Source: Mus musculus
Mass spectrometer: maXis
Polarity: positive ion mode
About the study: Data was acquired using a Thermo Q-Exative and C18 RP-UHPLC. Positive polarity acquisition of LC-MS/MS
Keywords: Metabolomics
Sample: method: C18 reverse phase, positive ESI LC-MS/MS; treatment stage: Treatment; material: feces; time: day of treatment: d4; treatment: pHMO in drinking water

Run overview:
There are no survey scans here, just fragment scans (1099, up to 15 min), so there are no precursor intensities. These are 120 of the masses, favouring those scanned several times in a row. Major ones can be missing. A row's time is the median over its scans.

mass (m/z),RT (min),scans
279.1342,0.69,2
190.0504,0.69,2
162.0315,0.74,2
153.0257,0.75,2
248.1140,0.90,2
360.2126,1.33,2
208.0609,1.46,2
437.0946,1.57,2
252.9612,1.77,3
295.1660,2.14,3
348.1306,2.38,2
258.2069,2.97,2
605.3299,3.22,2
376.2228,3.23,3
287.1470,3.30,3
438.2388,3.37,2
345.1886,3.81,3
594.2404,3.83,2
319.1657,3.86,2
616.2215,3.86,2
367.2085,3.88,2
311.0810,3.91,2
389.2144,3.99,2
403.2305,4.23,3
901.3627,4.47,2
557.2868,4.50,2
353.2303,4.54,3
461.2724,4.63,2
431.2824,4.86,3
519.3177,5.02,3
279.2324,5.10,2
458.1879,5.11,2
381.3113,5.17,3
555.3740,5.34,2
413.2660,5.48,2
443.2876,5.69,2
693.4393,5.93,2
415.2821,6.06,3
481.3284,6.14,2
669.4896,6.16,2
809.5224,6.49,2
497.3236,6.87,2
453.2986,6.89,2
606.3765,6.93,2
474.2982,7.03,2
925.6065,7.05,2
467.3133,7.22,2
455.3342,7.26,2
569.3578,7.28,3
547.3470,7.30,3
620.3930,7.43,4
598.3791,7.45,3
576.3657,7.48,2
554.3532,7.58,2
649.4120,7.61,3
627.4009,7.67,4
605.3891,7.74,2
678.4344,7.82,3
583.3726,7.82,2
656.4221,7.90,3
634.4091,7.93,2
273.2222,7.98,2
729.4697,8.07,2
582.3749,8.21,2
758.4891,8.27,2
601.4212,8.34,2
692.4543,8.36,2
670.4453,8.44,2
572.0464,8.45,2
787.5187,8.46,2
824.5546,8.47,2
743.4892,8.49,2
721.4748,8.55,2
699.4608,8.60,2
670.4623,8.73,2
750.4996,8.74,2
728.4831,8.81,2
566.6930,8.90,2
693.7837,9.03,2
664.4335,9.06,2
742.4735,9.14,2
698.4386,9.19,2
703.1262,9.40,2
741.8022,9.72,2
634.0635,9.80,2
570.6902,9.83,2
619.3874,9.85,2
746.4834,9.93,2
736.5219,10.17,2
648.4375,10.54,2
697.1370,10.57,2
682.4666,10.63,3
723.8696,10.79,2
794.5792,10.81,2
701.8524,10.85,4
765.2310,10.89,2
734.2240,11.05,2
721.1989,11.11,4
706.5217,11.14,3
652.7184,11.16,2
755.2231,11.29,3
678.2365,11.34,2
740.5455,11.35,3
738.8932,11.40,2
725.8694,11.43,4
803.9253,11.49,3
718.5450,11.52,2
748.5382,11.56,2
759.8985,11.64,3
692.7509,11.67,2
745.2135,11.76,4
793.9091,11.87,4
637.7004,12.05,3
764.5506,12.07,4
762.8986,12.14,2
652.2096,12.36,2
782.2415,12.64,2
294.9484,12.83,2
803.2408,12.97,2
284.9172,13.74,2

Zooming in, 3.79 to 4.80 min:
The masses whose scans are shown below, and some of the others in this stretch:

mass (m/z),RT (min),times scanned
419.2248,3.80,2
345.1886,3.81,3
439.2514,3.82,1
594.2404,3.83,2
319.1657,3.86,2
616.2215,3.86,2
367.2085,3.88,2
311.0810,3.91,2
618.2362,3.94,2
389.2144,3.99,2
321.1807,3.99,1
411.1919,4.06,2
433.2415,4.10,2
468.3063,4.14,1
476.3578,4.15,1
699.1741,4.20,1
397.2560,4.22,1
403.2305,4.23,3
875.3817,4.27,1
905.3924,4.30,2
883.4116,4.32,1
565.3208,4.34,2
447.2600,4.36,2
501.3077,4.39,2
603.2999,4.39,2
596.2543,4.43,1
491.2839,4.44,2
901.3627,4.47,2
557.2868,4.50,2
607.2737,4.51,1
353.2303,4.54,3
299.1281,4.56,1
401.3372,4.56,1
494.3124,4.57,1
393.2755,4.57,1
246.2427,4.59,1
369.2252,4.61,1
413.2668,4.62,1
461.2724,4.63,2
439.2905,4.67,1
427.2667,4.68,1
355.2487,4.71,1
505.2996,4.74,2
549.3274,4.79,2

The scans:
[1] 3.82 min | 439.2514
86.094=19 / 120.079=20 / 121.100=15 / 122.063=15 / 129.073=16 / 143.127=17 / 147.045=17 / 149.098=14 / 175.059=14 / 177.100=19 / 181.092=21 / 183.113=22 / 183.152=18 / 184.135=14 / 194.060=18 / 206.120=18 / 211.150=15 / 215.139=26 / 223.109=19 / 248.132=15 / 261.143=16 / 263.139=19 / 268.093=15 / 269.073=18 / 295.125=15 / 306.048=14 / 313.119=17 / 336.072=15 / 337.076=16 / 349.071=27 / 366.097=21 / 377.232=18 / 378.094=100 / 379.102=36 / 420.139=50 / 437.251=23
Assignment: No confident match or formula.

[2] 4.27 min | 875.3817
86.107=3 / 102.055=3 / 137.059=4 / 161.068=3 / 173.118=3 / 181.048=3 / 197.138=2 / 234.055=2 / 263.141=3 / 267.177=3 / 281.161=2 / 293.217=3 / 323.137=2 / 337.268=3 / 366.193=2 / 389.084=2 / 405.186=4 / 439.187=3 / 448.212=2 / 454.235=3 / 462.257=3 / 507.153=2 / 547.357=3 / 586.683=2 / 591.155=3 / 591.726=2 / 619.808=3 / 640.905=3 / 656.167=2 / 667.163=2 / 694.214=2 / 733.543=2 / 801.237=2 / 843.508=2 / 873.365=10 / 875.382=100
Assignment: Low-mass fragments fit 102.055 C4H8NO2+.

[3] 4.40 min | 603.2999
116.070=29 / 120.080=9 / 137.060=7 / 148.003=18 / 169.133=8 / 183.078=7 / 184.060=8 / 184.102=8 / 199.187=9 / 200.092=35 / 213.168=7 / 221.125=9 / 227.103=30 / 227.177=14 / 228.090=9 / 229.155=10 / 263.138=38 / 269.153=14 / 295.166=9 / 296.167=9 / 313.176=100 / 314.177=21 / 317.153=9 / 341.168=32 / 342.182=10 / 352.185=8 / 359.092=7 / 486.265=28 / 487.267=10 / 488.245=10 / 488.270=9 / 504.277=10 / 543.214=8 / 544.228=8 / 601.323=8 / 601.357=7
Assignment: Likely formula C30H42N4O9 ([M+H]+, ion C30H43N4O9+). This scan alone may not settle the call.
Peaks:
544.228: C27H34N3O9+ loss of C3H9N
352.185: C17H26N3O5+
342.182: C19H24N3O3+
313.176: C15H25N2O5+
295.166: C15H23N2O4+
269.153: C18H21O2+
263.138: C14H19N2O3+
229.155: C11H21N2O3+
227.177: C12H23N2O2+
227.103: C10H15N2O4+
221.125: C7H17N4O4+
200.092: C9H14NO4+
184.060: C8H10NO4+
169.133: C9H17N2O+
137.060: C8H9O2+
120.080: C8H10N+
116.070: C5H10NO2+

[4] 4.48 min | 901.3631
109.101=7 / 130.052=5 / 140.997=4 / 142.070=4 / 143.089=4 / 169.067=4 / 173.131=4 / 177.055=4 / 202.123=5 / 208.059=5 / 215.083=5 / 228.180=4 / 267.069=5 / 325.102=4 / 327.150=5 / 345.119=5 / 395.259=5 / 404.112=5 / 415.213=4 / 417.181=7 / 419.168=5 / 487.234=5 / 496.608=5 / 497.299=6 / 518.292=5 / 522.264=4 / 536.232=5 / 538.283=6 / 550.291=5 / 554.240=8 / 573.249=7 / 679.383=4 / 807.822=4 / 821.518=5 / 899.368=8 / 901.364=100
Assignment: Best ion formula, uncertain: C48H54N4NaO12+. Another ion of the same compound would help confirm this.
Peaks:
901.364: C48H54N4NaO12+ precursor
395.259: C26H35O3+
202.123: C13H16NO+
177.055: C10H9O3+
109.101: C8H13+

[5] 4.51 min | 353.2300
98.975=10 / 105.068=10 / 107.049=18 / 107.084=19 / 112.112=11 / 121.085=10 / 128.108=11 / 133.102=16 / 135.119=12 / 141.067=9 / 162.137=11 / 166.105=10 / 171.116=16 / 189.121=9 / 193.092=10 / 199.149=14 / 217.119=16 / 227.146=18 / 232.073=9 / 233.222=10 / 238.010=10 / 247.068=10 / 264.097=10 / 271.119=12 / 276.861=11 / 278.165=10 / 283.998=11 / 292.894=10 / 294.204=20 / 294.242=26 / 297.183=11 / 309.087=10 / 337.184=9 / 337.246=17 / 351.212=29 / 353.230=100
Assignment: Best ion formula, uncertain: C20H33O5+. This scan alone may not settle the call. Much of the strong signal is not assigned to this ion.

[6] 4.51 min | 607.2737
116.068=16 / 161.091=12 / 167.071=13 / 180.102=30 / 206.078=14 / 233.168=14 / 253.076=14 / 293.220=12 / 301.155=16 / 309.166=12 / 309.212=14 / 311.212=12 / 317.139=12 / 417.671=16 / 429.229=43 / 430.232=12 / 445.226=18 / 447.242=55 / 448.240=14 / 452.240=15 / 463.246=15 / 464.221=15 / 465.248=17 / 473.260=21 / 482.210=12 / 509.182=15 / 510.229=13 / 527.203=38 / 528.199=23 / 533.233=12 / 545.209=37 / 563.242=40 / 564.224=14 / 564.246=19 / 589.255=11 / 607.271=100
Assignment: Best ion formula, uncertain: C30H40N4NaO8+. Another ion of the same compound would help confirm this.
Peaks:
607.271: C30H40N4NaO8+ precursor
533.233: C27H34N4NaO6+ loss of C3H6O2
482.210: C29H28N3O4+
311.212: C20H27N2O+
180.102: C10H14NO2+
167.071: C9H11O3+
161.091: C6H13N2O3+

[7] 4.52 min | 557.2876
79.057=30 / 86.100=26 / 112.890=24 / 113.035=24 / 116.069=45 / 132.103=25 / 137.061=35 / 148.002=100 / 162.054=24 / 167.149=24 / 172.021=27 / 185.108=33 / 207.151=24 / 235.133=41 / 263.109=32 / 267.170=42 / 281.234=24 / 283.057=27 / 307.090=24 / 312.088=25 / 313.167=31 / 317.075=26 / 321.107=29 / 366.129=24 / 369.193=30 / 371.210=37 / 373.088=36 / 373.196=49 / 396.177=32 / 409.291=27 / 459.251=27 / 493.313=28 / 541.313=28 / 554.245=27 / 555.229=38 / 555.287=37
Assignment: Low-mass fragments fit 132.103 C6H14NO2+, 116.069 C5H10NO2+.

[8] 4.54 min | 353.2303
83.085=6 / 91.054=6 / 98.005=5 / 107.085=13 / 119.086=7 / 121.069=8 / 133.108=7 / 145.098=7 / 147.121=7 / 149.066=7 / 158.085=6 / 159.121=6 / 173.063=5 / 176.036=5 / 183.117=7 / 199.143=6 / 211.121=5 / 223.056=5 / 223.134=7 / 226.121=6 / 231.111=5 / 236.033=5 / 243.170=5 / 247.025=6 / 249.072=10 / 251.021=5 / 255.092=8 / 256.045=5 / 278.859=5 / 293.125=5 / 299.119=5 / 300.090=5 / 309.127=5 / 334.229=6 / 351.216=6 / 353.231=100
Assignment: Best ion formula, uncertain: C20H33O5+. This scan alone may not settle the call.

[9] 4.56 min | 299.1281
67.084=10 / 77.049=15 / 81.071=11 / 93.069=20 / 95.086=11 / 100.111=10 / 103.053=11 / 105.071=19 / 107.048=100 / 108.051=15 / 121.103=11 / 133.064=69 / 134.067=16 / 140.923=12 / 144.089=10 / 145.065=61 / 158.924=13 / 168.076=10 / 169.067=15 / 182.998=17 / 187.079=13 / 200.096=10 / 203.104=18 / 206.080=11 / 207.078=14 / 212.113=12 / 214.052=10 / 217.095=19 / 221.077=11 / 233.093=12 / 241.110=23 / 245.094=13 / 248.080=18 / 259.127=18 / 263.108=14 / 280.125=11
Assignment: Tentatively Enterolactone, O=C1OCC(Cc2cccc(O)c2)C1Cc1cccc(O)c1 or a related isomer (C18H18O4, [M+H]+).

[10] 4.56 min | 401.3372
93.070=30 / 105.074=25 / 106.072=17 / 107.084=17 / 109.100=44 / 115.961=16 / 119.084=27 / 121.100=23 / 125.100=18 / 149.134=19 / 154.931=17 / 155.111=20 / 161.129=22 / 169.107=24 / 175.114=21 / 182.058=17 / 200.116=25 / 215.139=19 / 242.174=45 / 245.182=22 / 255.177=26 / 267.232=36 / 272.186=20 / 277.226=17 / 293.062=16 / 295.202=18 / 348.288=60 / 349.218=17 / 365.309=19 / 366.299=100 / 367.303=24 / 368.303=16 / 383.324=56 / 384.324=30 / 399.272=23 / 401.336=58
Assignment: Best ion formula, uncertain: C22H45N2O4+. This scan alone may not settle the call.
Peaks:
401.336: C22H45N2O4+ precursor
383.324: C22H43N2O3+ loss of H2O
366.299: C22H40NO3+ loss of H2O + NH3
348.288: C22H38NO2+ loss of 2 H2O + NH3
272.186: C14H26NO4+ loss of C8H19N
267.232: C17H31O2+ loss of C5H14N2O2
242.174: C13H24NO3+ loss of C9H21NO
215.139: C10H19N2O3+ loss of C12H26O
161.129: C7H17N2O2+
121.100: C9H13+
109.100: C8H13+
107.084: C8H11+
93.070: C7H9+
Chance of each structure for C22H41NO4 [M+NH4]+:
CCCCCCCCC=CCCCCCCCC(=O)NC(CO)C(=O)OC: 11%
other: 89%

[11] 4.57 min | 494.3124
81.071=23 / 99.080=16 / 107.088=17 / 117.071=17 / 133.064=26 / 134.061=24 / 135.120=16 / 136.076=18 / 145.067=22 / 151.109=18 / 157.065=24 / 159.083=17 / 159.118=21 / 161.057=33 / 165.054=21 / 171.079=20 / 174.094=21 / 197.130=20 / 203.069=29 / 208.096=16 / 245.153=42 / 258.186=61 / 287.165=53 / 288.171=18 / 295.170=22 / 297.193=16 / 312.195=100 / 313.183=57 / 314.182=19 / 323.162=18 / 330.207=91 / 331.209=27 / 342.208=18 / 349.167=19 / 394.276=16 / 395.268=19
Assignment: Best ion formula, uncertain: C27H44NO7+. This scan alone may not settle the call.
Peaks:
394.276: C26H36NO2+
349.167: C19H25O6+ loss of C8H19NO
330.207: C20H28NO3+ loss of C7H16O4
287.165: C18H23O3+
258.186: C17H24NO+
245.153: C16H21O2+
208.096: C11H14NO3+
203.069: C12H11O3+
171.079: C12H11O+
165.054: C9H9O3+
159.118: C12H15+
157.065: C11H9O+
136.076: C8H10NO+
133.064: C9H9O+
117.071: C9H9+
99.080: C6H11O+
81.071: C6H9+

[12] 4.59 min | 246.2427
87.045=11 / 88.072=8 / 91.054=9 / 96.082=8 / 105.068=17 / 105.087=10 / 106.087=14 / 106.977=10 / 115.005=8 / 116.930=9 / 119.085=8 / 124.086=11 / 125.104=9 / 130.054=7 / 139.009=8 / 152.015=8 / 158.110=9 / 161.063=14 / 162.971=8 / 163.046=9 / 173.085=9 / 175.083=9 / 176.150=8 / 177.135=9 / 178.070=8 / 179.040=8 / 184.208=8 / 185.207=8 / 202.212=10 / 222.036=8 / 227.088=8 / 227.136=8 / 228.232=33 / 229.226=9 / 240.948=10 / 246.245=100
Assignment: Best ion formula, uncertain: C14H32NO2+.

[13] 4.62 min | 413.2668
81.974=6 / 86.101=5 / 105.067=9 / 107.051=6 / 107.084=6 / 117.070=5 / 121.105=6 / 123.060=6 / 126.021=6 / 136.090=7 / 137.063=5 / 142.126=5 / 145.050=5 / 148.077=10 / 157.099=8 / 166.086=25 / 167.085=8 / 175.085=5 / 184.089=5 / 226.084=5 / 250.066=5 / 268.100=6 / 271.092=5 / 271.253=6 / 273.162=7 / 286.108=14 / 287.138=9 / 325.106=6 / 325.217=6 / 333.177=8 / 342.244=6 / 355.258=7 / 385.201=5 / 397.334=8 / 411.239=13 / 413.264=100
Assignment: Best ion formula, uncertain: C24H38NaO4+. This scan alone may not settle the call.

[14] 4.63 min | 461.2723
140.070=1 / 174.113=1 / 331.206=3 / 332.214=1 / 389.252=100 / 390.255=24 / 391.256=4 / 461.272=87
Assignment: Tentatively CCCCCCOCCOCCOCCOCCOCCOCCOCCC(=O)O or a related isomer (C21H42O9, [M+Na]+). Likely class: Carboxylic acids and derivatives.
Chance of each structure for C21H42O9 [M+Na]+:
CCCCCCOCCOCCOCCOCCOCCOCCOCCC(=O)O: 38%
CC(O)COC(C)COC(C)COC(C)COC(C)COC(C)COCCC(=O)O: 17%
CC(O)COC(C)COC(C)COC(C)COC(C)COC(C)COC(C)C(=O)O (in silico): 3%
other: 42%

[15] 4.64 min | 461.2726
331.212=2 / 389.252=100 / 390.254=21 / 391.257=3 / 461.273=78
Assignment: Likely formula C21H42O9 ([M+Na]+, ion C21H42NaO9+).
Chance of each structure for C21H42O9 [M+Na]+:
CC(O)COC(C)COC(C)COC(C)COC(C)COC(C)COCCC(=O)O: 24%
CC(O)COC(C)COC(C)COC(C)COC(C)COC(C)COC(C)C(=O)O (in silico): 11%
other: 65%

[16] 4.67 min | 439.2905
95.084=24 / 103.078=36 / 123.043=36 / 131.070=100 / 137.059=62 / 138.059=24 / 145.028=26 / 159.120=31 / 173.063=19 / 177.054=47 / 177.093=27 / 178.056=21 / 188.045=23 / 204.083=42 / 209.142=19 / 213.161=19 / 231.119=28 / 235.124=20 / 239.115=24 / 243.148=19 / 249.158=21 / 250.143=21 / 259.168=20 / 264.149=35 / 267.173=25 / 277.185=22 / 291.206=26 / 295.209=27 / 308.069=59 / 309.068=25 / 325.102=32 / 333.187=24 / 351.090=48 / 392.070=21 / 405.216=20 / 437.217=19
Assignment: Comes out with scan 14, and together they fit one molecule, C21H42O9, as [M+Na]+ there and [M+H]+ here. The ion is then C21H43O9+.

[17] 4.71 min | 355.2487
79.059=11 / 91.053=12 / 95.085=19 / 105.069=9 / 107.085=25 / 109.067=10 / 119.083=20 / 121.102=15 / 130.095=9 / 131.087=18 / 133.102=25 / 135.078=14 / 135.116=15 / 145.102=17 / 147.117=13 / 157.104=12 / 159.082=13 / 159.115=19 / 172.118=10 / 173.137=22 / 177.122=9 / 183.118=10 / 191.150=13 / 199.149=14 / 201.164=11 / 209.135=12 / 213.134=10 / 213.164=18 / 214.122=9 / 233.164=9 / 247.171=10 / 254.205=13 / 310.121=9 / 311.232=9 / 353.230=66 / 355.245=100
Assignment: Best ion formula, uncertain: C20H35O5+.

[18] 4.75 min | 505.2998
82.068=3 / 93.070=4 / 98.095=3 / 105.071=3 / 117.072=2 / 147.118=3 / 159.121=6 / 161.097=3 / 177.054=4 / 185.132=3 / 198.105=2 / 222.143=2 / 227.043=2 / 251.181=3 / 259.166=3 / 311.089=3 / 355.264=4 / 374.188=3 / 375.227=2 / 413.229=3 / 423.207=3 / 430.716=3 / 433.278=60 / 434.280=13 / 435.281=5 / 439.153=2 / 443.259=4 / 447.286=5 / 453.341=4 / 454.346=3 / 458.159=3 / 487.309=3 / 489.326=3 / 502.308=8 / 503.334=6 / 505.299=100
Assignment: Low-mass fragments fit 147.118 C11H15+, 93.070 C7H9+.

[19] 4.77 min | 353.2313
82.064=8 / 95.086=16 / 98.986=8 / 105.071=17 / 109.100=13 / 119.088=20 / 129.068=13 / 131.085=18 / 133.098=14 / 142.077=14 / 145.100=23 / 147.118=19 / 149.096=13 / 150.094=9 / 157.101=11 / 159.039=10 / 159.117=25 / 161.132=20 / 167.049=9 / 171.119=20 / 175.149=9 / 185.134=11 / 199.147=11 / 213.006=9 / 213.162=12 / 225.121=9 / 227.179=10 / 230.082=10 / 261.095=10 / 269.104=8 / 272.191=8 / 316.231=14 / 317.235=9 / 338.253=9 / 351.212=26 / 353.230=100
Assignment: Best ion formula, uncertain: C20H33O5+.

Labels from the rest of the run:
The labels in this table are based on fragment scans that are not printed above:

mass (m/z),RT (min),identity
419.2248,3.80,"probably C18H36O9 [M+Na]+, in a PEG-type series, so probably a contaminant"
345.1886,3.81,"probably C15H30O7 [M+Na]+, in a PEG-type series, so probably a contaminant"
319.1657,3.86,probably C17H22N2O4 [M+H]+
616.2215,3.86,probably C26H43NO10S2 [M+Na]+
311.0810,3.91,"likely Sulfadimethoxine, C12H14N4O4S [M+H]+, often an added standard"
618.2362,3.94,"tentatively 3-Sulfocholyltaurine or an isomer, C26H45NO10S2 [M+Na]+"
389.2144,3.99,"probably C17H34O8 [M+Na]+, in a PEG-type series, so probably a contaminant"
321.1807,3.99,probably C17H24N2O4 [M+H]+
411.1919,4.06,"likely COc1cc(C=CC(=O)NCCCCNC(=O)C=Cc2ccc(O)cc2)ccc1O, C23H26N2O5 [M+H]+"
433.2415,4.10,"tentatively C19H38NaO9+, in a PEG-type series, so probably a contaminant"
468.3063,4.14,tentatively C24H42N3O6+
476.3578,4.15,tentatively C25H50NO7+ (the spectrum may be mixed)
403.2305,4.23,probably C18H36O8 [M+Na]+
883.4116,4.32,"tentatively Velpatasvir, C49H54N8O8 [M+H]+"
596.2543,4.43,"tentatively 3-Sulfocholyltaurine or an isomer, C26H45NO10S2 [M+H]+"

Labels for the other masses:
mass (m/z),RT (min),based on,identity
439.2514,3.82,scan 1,not assigned
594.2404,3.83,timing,probably [M+H]+ of the molecule that gives 616.2215 (C26H43NO10S2)
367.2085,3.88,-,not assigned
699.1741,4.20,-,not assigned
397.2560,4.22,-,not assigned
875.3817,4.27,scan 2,not assigned
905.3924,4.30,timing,probably [M+Na]+ of the molecule that gives 883.4116 (tentatively Velpatasvir)
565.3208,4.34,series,"likely a PEG-type polymer or detergent, one of a series 44.026 Da apart in neutral mass"
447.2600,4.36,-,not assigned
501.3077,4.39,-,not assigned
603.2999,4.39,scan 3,probably C30H42N4O9 [M+H]+
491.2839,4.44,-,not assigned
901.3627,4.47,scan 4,tentatively C48H54N4NaO12+
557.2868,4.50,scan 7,not assigned
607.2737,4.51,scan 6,tentatively C30H40N4NaO8+
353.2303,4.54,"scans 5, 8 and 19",tentatively C20H33O5+ (the spectrum may be mixed)
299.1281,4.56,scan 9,"tentatively Enterolactone or an isomer, C18H18O4 [M+H]+"
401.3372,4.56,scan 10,tentatively C22H45N2O4+
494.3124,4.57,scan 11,tentatively C27H44NO7+
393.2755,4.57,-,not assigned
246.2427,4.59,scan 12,tentatively C14H32NO2+
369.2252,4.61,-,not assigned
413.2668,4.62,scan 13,tentatively C24H38NaO4+
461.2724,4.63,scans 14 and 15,"tentatively CCCCCCOCCOCCOCCOCCOCCOCCOCCC(=O)O or an isomer, C21H42O9 [M+Na]+, usually a lab contaminant"
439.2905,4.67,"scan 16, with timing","probably [M+H]+ of the molecule that gives 461.2724 (tentatively CCCCCCOCCOCCOCCOCCOCCOCCOCCC(=O)O or an isomer), usually a lab contaminant"
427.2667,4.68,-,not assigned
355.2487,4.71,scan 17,tentatively C20H35O5+
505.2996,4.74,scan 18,not assigned
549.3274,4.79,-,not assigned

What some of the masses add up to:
- At 3.86 min, 2 masses probably come from one molecule, C26H43NO10S2: 616.2215 [M+Na]+ and 594.2404 [M+H]+.
- At 4.32 min, 2 masses probably come from one molecule, tentatively Velpatasvir (C49H54N8O8): 883.4116 [M+H]+ and 905.3924 [M+Na]+.
- At 4.63 min, 2 masses probably come from one molecule, tentatively CCCCCCOCCOCCOCCOCCOCCOCCOCCC(=O)O or an isomer (C21H42O9), usually a lab contaminant: 461.2724 [M+Na]+ and 439.2905 [M+H]+.